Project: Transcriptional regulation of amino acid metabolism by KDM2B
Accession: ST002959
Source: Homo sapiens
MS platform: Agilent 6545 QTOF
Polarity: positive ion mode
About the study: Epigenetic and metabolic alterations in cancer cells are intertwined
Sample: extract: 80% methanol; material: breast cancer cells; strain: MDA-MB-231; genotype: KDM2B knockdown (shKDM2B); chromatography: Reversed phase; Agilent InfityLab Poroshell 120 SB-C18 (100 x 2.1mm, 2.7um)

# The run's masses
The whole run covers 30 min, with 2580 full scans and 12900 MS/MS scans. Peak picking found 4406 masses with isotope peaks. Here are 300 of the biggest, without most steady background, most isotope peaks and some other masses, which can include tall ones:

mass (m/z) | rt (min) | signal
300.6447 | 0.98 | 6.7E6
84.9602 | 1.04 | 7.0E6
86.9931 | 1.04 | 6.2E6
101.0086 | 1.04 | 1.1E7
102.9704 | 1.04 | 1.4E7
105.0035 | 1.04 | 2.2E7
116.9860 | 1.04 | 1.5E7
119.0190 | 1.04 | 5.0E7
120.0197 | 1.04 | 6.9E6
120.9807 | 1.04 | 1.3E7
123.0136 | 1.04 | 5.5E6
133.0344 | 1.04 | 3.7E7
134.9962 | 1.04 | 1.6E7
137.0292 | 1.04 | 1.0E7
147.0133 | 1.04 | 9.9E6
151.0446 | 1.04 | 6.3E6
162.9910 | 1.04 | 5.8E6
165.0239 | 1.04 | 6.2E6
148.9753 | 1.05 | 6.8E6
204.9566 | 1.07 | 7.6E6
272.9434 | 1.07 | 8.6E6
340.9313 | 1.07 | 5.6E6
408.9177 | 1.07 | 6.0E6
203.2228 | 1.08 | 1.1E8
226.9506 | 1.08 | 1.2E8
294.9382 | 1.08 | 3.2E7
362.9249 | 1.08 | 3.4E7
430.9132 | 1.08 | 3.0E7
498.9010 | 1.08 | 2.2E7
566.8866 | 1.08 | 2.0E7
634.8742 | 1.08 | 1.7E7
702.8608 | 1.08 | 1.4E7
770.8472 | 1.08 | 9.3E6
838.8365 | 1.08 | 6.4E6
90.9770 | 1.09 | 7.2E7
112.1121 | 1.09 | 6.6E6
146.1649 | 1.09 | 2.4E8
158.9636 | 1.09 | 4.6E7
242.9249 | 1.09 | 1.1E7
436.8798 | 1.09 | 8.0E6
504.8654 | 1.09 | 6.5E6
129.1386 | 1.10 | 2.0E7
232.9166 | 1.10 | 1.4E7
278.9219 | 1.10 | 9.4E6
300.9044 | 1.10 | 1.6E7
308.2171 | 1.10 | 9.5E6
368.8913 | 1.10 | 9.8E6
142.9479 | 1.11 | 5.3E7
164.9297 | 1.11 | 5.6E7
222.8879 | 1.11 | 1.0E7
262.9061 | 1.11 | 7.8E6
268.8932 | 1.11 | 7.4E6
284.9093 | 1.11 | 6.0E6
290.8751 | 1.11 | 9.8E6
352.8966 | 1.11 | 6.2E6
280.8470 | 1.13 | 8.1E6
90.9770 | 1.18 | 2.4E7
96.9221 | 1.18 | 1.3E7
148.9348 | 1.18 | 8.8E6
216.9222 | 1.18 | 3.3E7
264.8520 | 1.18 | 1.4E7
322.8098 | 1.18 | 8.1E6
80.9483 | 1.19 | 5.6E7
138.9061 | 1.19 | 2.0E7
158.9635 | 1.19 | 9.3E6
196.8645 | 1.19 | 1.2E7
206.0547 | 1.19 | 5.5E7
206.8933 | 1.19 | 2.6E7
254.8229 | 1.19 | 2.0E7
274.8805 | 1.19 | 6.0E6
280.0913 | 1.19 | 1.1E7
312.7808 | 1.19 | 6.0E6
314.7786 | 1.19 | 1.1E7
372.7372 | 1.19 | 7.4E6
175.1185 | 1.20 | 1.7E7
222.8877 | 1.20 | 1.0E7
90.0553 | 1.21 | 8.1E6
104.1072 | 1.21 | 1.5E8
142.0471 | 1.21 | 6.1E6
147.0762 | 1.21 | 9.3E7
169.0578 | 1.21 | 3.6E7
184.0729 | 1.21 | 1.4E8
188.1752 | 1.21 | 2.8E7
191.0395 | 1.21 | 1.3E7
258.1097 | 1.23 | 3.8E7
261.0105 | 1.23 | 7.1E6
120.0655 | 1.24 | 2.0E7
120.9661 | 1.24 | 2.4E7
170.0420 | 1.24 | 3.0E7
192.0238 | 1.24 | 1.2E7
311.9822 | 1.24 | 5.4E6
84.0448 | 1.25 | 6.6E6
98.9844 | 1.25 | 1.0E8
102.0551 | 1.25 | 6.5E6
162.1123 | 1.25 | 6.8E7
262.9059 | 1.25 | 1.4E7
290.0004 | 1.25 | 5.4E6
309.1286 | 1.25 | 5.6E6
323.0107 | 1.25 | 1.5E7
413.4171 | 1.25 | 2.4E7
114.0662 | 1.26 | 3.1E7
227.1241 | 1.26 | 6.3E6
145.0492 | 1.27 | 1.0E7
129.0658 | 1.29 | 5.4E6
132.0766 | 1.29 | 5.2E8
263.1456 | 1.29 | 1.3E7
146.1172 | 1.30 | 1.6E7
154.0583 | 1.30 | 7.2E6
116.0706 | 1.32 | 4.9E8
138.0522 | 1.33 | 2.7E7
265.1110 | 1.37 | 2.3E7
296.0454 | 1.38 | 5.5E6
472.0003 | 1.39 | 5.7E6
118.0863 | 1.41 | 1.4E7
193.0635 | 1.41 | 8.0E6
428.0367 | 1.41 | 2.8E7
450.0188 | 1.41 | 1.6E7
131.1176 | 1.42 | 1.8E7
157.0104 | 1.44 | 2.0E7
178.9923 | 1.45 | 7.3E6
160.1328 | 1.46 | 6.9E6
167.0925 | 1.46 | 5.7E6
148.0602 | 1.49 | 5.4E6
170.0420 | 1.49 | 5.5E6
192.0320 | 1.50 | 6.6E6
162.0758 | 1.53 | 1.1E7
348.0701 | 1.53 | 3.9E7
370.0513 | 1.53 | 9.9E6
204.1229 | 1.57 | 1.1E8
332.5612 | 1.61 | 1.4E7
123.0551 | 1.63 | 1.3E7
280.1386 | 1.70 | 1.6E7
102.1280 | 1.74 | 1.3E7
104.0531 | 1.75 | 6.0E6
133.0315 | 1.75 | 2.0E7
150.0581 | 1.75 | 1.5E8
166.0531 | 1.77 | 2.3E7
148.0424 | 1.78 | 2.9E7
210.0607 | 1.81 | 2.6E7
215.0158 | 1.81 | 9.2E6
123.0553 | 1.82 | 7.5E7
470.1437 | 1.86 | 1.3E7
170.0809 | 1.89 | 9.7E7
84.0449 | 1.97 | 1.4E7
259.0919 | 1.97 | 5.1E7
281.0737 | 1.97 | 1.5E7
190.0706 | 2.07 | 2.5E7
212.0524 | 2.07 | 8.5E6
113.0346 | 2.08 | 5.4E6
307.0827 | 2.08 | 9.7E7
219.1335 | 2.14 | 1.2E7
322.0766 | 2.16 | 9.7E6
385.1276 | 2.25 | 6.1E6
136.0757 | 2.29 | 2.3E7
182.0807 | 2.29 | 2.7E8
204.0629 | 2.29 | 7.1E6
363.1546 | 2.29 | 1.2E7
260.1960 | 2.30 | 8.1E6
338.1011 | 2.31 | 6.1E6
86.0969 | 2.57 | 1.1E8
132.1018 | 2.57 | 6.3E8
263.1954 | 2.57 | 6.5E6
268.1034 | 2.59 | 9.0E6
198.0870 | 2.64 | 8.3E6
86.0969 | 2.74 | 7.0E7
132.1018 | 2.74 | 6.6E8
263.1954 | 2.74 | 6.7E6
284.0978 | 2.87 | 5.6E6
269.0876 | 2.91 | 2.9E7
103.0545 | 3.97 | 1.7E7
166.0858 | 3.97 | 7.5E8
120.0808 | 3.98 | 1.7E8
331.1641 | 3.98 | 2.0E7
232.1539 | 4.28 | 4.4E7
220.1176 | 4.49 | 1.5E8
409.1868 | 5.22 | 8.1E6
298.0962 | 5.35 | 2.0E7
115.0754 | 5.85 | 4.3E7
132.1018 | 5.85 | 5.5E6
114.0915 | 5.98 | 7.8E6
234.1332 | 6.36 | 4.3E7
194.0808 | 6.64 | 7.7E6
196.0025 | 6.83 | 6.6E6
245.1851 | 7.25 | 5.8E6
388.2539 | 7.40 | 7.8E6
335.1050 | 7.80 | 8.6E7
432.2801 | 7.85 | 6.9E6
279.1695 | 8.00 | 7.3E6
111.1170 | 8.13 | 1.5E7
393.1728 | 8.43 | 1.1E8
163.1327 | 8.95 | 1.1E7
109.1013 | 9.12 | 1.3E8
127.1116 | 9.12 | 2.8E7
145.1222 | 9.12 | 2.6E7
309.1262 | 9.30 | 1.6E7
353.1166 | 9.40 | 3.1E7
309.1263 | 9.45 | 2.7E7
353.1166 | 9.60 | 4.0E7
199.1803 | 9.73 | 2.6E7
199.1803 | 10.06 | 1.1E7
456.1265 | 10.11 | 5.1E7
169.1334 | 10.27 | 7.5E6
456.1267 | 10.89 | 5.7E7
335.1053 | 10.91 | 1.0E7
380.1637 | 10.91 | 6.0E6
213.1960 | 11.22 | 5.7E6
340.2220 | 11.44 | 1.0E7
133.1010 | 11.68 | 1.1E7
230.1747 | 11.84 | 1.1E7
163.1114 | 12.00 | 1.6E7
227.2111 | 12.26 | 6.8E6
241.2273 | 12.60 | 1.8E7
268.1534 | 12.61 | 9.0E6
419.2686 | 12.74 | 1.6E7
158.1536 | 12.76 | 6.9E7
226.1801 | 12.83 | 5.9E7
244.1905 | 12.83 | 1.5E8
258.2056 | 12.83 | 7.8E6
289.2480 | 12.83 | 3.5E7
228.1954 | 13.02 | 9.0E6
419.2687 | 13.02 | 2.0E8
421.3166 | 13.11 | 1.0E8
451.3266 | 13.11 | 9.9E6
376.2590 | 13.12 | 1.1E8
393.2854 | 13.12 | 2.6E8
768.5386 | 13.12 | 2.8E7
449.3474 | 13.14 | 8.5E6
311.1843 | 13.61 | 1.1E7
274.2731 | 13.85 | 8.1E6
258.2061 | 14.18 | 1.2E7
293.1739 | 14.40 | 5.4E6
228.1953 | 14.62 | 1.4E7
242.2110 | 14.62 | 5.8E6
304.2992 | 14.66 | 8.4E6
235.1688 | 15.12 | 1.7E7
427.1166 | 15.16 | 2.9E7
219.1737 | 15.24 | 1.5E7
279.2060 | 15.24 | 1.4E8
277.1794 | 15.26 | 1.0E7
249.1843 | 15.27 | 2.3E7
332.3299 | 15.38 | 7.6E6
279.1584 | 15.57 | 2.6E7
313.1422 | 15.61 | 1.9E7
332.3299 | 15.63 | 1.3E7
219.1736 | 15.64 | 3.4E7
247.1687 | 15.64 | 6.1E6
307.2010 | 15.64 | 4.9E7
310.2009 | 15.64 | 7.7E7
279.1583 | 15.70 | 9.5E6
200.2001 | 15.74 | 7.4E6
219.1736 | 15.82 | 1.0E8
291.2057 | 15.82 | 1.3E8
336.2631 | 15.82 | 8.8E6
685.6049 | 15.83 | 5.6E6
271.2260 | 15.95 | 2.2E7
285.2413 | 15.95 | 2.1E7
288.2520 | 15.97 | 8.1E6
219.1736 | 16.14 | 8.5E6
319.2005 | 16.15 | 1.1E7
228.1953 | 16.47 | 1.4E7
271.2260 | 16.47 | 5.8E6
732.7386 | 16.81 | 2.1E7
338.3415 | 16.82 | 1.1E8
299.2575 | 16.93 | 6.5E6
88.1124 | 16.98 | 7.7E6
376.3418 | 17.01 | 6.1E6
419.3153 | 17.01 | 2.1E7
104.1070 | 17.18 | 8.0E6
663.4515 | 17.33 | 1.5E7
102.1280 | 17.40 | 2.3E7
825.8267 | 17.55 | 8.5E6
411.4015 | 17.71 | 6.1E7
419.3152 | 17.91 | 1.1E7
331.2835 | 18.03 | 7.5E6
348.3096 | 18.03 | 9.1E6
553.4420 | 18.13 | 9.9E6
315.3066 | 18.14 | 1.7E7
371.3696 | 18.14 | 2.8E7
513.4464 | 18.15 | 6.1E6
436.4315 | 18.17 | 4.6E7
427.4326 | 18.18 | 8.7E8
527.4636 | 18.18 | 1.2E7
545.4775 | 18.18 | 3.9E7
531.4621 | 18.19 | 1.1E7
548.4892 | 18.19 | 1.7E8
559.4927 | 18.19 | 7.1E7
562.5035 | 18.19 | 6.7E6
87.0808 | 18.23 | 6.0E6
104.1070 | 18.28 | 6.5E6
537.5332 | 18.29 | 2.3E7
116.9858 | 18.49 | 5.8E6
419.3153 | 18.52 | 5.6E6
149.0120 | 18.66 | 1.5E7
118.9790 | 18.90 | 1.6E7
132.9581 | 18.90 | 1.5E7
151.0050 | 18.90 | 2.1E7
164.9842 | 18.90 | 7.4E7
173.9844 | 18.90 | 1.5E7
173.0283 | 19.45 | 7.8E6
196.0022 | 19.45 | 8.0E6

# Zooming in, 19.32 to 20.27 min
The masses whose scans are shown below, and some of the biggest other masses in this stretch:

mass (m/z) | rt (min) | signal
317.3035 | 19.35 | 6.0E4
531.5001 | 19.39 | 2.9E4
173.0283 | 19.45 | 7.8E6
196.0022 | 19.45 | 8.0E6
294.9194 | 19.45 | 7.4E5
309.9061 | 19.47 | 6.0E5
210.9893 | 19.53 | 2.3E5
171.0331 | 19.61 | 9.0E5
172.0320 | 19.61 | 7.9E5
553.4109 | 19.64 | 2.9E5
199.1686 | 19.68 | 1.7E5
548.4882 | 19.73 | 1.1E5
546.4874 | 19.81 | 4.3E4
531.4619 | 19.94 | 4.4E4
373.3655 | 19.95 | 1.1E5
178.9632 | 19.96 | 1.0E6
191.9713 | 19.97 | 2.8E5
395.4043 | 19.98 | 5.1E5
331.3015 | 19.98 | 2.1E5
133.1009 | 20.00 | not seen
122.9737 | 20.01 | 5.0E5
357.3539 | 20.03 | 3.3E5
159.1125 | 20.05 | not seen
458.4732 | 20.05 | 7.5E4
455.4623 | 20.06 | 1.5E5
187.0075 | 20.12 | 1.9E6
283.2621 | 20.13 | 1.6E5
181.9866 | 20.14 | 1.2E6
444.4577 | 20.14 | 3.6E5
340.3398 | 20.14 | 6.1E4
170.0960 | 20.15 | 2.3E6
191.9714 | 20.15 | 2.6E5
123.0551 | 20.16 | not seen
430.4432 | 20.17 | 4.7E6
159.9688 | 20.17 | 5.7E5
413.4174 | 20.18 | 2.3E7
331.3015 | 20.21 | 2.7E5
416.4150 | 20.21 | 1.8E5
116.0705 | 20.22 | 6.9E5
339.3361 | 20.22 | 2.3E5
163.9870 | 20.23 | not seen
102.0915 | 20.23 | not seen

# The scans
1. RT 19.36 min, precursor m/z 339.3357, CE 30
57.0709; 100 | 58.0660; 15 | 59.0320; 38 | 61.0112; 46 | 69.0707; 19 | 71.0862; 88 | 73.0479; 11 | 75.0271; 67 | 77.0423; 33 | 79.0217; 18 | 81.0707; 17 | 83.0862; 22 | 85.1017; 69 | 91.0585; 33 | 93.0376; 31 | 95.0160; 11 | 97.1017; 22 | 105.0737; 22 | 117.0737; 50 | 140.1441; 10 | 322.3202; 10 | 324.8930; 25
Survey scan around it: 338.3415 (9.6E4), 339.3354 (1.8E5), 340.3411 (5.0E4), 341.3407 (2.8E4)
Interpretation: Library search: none. No formula scored well. By mass alone: 97.1017 C7H13+, 85.1017 C6H13+, 83.0862 C6H11+, 81.0707 C6H9+, 71.0862 C5H11+, 69.0707 C5H9+.

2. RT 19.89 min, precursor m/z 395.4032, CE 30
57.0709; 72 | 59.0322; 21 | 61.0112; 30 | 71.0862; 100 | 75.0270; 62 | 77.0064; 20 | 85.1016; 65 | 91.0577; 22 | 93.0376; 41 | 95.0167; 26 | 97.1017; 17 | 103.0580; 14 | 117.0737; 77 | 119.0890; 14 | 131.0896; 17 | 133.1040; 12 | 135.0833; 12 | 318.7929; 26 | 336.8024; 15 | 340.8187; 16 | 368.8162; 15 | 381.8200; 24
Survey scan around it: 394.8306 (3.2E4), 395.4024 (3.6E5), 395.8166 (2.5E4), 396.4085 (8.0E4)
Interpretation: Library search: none. No formula scored well. By mass alone: 97.1017 C7H13+, 85.1016 C6H13+, 71.0862 C5H11+.

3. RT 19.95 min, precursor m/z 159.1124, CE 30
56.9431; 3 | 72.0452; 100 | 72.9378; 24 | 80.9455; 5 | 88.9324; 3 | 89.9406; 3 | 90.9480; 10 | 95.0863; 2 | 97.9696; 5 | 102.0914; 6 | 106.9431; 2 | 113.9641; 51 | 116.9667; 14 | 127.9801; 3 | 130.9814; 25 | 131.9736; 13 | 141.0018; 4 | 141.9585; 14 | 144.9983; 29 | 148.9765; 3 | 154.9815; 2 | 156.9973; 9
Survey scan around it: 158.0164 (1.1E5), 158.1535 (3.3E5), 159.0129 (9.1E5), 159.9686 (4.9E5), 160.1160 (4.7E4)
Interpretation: Likely formula C7H14N2O2 ([M+H]+, ion C7H15N2O2+).

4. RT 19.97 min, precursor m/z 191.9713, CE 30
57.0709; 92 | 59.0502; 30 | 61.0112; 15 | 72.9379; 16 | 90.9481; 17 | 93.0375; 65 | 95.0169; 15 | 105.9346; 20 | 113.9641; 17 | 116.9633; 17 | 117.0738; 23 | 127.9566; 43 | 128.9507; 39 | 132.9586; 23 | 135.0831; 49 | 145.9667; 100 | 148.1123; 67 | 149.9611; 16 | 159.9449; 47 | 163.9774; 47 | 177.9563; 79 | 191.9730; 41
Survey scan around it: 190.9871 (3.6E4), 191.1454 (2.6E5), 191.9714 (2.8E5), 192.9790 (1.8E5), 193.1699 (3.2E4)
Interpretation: Likely inorganic or metal-containing ion.

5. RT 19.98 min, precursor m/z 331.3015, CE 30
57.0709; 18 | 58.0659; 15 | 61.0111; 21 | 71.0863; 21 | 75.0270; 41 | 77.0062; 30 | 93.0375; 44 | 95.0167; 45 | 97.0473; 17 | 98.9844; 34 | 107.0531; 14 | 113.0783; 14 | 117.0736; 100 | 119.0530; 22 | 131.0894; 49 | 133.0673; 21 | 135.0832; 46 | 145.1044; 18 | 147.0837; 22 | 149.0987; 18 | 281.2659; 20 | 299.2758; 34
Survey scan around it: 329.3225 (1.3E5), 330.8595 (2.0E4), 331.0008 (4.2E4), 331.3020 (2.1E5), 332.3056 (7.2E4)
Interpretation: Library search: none. No formula scored well. By mass alone: 71.0863 C5H11+, 58.0659 C3H8N+.

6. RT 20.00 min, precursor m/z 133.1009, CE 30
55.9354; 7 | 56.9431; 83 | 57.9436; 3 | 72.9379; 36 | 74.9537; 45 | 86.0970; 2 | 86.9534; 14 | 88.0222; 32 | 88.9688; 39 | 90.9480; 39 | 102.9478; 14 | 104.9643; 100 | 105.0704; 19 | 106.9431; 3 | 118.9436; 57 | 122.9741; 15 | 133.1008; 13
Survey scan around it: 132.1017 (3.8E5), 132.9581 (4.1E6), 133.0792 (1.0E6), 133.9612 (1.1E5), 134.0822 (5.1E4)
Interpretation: Likely inorganic or metal-containing ion.

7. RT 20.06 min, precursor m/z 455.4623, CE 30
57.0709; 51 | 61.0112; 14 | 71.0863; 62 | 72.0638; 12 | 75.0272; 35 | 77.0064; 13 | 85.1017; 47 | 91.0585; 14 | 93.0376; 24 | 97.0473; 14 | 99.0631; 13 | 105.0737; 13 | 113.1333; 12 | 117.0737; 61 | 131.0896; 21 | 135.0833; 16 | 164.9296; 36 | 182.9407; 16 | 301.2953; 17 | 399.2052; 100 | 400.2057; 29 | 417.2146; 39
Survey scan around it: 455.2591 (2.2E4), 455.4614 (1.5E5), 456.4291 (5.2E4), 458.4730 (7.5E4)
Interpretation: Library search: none. No formula scored well. By mass alone: 113.1333 C8H17+, 85.1017 C6H13+, 71.0863 C5H11+.

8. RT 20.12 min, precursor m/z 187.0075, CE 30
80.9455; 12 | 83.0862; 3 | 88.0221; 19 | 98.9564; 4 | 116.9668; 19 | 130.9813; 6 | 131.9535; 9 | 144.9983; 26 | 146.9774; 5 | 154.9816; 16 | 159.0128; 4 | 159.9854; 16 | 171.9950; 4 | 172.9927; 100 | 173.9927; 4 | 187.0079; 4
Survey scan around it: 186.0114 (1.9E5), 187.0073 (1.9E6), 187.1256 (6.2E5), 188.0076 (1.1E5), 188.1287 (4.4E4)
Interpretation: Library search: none. No formula scored well. Losses from the precursor: CH4O to 154.9816, C2H2O to 144.9983.

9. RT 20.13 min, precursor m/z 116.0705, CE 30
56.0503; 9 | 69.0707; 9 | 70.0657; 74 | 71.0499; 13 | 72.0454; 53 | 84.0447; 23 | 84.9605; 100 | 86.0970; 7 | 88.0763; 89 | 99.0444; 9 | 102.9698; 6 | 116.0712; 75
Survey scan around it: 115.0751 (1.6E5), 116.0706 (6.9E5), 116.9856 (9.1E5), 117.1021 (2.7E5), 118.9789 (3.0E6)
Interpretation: Likely formula C5H9NO2 ([M+H]+, ion C5H10NO2+).
Annotated peaks: 56.0503 = C3H6N+ loss of C2H4O2; 70.0657 = C4H8N+ loss of CH2O2; 71.0499 = C4H7O+ loss of CH3NO; 72.0454 = C3H6NO+ loss of C2H4O; 84.0447 = C4H6NO+ loss of CH4O; 88.0763 = C4H10NO+ loss of CO; 99.0444 = C5H7O2+ loss of NH3; 116.0712 = C5H10NO2+ (precursor)

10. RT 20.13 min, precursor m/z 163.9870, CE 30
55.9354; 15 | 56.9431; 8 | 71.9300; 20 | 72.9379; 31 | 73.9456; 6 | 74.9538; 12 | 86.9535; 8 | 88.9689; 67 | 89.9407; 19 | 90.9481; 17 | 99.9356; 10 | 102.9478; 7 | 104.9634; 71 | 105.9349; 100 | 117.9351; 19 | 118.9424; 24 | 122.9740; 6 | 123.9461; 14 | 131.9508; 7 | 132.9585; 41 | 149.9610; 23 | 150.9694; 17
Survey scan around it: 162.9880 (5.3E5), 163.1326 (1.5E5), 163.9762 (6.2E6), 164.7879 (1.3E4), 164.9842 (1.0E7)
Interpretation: Likely inorganic or metal-containing ion.

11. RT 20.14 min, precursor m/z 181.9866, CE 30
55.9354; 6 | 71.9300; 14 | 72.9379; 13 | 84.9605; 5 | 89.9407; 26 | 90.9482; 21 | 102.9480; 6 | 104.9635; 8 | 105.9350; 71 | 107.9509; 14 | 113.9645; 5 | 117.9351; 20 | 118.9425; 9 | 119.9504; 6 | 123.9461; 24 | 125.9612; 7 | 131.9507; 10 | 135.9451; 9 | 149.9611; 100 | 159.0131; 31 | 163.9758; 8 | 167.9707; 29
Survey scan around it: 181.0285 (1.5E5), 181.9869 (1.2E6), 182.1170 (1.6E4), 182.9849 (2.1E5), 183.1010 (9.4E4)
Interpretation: Likely inorganic or metal-containing ion.

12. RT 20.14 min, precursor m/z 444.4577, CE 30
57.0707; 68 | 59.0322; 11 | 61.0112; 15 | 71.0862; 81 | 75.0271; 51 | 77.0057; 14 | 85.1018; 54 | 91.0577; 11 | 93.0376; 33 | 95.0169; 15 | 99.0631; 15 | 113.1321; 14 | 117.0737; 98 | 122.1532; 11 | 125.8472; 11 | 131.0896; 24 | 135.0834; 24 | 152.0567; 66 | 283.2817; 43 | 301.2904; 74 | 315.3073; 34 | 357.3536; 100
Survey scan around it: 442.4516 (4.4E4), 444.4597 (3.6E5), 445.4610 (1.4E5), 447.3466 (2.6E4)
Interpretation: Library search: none. No formula scored well. By mass alone: 85.1018 C6H13+, 71.0862 C5H11+.

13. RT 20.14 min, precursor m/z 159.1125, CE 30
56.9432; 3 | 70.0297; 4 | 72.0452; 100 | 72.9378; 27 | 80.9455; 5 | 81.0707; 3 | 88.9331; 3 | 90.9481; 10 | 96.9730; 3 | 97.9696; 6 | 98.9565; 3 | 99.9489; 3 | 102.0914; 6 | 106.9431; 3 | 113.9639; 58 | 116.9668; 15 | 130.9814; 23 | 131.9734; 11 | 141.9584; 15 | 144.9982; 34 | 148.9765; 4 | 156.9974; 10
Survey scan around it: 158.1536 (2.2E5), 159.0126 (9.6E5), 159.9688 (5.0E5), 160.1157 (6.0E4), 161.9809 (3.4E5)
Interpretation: Likely formula C7H14N2O2 ([M+H]+, ion C7H15N2O2+).

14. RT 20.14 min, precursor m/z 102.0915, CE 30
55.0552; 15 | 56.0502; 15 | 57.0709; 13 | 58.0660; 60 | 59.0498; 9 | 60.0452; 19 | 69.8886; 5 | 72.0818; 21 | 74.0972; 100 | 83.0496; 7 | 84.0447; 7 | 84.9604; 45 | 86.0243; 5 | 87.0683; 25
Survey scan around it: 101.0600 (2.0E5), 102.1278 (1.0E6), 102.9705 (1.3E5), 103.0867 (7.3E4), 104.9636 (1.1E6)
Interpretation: Ion formula probably C5H12NO+.
Annotated peaks: 55.0552 = C4H7+ loss of CH5NO; 56.0502 = C3H6N+ loss of C2H6O; 57.0709 = C4H9+ loss of CH3NO; 58.0660 = C3H8N+ loss of C2H4O; 59.0498 = C3H7O+ loss of C2H5N; 60.0452 = C2H6NO+ loss of C3H6; 72.0818 = C4H10N+ loss of CH2O; 74.0972 = C4H12N+ loss of CO

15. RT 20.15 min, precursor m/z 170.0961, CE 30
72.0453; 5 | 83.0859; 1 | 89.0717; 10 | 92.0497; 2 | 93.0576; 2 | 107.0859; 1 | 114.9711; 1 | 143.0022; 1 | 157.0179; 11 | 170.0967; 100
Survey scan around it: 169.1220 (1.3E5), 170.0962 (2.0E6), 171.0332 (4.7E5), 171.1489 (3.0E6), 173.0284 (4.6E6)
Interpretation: The ion is C12H12N+.

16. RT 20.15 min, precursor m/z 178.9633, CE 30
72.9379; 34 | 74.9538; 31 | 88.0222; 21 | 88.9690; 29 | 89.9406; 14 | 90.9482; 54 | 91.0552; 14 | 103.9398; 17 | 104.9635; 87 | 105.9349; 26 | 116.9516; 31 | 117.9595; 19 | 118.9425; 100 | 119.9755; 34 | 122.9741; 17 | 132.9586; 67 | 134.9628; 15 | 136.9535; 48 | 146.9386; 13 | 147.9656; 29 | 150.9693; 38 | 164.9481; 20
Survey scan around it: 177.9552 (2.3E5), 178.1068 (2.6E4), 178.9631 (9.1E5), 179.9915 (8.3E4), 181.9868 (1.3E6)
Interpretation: Likely inorganic or metal-containing ion.

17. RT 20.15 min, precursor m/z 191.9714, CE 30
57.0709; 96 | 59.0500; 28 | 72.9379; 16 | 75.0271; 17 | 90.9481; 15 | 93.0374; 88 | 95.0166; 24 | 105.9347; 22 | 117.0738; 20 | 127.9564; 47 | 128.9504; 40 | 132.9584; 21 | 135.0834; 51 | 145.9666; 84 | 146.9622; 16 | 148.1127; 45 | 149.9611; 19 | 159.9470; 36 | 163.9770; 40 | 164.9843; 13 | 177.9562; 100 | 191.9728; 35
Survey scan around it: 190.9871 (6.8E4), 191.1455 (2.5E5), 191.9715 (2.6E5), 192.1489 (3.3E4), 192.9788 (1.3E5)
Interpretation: Likely inorganic or metal-containing ion.

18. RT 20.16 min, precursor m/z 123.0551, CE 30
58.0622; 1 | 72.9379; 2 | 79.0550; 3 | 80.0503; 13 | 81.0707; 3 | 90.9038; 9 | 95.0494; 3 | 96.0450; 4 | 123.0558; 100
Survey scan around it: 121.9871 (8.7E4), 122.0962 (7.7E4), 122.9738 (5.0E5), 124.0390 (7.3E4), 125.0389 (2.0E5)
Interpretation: Tentatively Nicotinamide, NC(=O)c1cccnc1 (C6H6N2O, [M+H]+).

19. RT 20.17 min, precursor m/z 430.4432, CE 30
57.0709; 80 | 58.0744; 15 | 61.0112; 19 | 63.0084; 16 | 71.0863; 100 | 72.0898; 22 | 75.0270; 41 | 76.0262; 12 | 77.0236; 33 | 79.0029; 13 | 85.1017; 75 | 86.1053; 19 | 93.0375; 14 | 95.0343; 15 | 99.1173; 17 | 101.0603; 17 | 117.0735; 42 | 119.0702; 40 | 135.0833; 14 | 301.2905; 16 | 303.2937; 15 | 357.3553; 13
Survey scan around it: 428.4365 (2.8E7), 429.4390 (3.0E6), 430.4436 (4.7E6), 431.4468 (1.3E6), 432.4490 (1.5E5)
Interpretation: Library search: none. No formula scored well. By mass alone: 119.0702 C5H11O3+, 101.0603 C5H9O2+, 99.1173 C7H15+, 85.1017 C6H13+, 77.0236 C2H5O3+, 71.0863 C5H11+.

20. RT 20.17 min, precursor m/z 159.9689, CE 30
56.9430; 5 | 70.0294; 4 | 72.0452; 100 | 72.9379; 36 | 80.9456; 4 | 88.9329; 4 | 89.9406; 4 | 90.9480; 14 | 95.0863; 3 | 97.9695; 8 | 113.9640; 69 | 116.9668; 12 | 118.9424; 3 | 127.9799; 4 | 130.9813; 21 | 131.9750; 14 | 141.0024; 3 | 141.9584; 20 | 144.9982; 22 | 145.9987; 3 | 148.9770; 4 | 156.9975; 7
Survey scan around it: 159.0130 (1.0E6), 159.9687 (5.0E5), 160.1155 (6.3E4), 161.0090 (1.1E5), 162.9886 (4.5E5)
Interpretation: Likely inorganic or metal-containing ion. This scan alone may not settle the call.

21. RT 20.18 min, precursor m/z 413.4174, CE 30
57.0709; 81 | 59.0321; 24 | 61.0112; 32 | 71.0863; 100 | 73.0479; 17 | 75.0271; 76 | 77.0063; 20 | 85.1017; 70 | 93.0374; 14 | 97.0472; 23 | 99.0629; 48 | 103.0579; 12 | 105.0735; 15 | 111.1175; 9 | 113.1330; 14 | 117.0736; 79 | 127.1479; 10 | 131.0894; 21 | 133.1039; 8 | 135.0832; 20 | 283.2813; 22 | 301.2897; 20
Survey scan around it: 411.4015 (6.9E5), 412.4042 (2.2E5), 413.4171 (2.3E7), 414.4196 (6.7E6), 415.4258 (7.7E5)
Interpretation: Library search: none. No formula scored well. By mass alone: 113.1330 C8H17+, 111.1175 C8H15+, 85.1017 C6H13+, 71.0863 C5H11+.

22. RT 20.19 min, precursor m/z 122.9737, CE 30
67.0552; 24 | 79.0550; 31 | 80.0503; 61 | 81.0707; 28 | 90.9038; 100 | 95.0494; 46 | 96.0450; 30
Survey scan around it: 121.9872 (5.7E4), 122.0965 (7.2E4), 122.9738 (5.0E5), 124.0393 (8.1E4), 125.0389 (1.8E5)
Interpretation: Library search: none. No formula scored well.

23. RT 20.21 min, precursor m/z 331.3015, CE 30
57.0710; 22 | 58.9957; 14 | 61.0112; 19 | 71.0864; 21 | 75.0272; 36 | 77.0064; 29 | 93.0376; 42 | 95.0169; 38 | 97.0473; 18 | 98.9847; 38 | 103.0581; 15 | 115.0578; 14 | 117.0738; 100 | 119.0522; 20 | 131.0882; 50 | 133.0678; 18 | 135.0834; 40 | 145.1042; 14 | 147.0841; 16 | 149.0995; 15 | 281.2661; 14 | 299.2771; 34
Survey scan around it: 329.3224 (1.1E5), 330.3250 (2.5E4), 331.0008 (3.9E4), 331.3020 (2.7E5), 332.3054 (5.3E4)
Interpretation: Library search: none. No formula scored well. Losses from the precursor: CH4O to 299.2771. By mass alone: 71.0864 C5H11+.

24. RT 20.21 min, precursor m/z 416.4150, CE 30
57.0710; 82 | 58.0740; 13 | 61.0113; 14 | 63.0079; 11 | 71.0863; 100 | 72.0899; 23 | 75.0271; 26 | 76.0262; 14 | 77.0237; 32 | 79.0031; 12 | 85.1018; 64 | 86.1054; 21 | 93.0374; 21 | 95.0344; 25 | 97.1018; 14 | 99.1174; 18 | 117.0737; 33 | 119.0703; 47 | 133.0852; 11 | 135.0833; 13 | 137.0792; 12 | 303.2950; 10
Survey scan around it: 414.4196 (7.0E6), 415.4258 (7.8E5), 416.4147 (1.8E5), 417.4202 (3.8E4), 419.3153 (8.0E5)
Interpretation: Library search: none. No formula scored well. By mass alone: 119.0703 C5H11O3+, 99.1174 C7H15+, 97.1018 C7H13+, 85.1018 C6H13+, 77.0237 C2H5O3+, 71.0863 C5H11+.

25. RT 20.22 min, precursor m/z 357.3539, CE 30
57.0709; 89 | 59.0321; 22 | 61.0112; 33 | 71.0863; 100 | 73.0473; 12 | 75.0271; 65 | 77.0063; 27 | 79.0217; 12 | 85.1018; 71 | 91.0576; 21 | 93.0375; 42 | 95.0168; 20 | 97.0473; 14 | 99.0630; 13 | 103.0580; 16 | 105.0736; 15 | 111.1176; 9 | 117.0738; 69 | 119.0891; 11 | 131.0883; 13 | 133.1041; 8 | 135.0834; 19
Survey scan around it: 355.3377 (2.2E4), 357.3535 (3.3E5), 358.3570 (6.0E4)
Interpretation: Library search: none. No formula scored well. By mass alone: 111.1176 C8H15+, 85.1018 C6H13+, 71.0863 C5H11+.

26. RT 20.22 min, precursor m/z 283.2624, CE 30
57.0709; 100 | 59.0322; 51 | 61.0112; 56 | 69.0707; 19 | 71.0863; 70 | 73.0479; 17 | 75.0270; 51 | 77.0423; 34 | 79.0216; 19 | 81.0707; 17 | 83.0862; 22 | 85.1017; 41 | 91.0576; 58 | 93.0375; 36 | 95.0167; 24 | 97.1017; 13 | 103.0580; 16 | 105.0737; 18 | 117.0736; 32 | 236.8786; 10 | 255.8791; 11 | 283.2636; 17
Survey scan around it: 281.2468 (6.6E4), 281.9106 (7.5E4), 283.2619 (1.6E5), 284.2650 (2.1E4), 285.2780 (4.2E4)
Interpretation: The ion is C18H35O2+. Some main peaks are unassigned, so the spectrum may be mixed.

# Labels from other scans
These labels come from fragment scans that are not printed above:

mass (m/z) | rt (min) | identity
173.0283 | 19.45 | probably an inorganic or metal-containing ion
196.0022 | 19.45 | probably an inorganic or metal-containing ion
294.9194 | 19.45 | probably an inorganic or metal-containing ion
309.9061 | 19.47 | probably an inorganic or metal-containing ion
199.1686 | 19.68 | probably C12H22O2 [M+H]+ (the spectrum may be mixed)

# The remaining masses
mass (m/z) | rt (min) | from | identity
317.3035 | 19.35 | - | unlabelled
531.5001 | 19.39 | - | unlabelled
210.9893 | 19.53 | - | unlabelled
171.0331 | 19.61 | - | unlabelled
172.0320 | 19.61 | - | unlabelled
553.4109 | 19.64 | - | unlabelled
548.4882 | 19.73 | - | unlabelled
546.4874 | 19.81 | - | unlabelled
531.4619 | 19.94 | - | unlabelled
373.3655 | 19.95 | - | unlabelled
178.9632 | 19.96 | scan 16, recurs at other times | probably an inorganic or metal-containing ion (perhaps background, or a peak's tail)
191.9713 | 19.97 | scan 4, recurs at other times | probably an inorganic or metal-containing ion (perhaps background, or a peak's tail)
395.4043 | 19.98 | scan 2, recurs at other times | unlabelled (perhaps background, or a peak's tail)
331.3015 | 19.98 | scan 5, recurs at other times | unlabelled (perhaps background, or a peak's tail)
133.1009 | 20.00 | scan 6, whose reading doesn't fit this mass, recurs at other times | unlabelled (perhaps background, or a peak's tail)
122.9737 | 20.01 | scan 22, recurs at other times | unlabelled (perhaps background, or a peak's tail)
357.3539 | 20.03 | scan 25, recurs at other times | unlabelled (perhaps background, or a peak's tail)
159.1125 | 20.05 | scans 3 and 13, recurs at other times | probably C7H14N2O2 [M+H]+ (not in the survey scan, so doubtful) (perhaps background, or a peak's tail)
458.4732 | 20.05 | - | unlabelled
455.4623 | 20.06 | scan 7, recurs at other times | unlabelled (perhaps background, or a peak's tail)
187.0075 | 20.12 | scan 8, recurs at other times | unlabelled (perhaps background, or a peak's tail)
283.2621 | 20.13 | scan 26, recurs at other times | probably C18H35O2+ (the spectrum may be mixed) (perhaps background, or a peak's tail)
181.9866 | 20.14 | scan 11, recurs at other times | probably an inorganic or metal-containing ion (perhaps background, or a peak's tail)
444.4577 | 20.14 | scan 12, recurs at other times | unlabelled (perhaps background, or a peak's tail)
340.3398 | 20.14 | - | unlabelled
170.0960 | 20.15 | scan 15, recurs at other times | probably C12H12N+ (perhaps background, or a peak's tail)
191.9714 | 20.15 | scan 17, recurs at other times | probably an inorganic or metal-containing ion (perhaps background, or a peak's tail)
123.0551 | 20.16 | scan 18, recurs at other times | tentatively Nicotinamide, C6H6N2O [M+H]+ (not in the survey scan, so doubtful) (perhaps background, or a peak's tail)
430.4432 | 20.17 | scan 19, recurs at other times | unlabelled (perhaps background, or a peak's tail)
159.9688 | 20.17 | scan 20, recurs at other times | probably an inorganic or metal-containing ion (perhaps background, or a peak's tail)
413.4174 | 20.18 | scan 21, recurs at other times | unlabelled (perhaps background, or a peak's tail)
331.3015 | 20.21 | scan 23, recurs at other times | unlabelled (perhaps background, or a peak's tail)
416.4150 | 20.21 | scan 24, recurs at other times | unlabelled (perhaps background, or a peak's tail)
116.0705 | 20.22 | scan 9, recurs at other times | probably C5H9NO2 [M+H]+ (perhaps background, or a peak's tail)
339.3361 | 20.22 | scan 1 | unlabelled
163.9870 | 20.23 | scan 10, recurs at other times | probably an inorganic or metal-containing ion (not in the survey scan, so doubtful) (perhaps background, or a peak's tail)
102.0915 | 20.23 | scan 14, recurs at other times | tentatively C5H12NO+ (not in the survey scan, so doubtful) (perhaps background, or a peak's tail)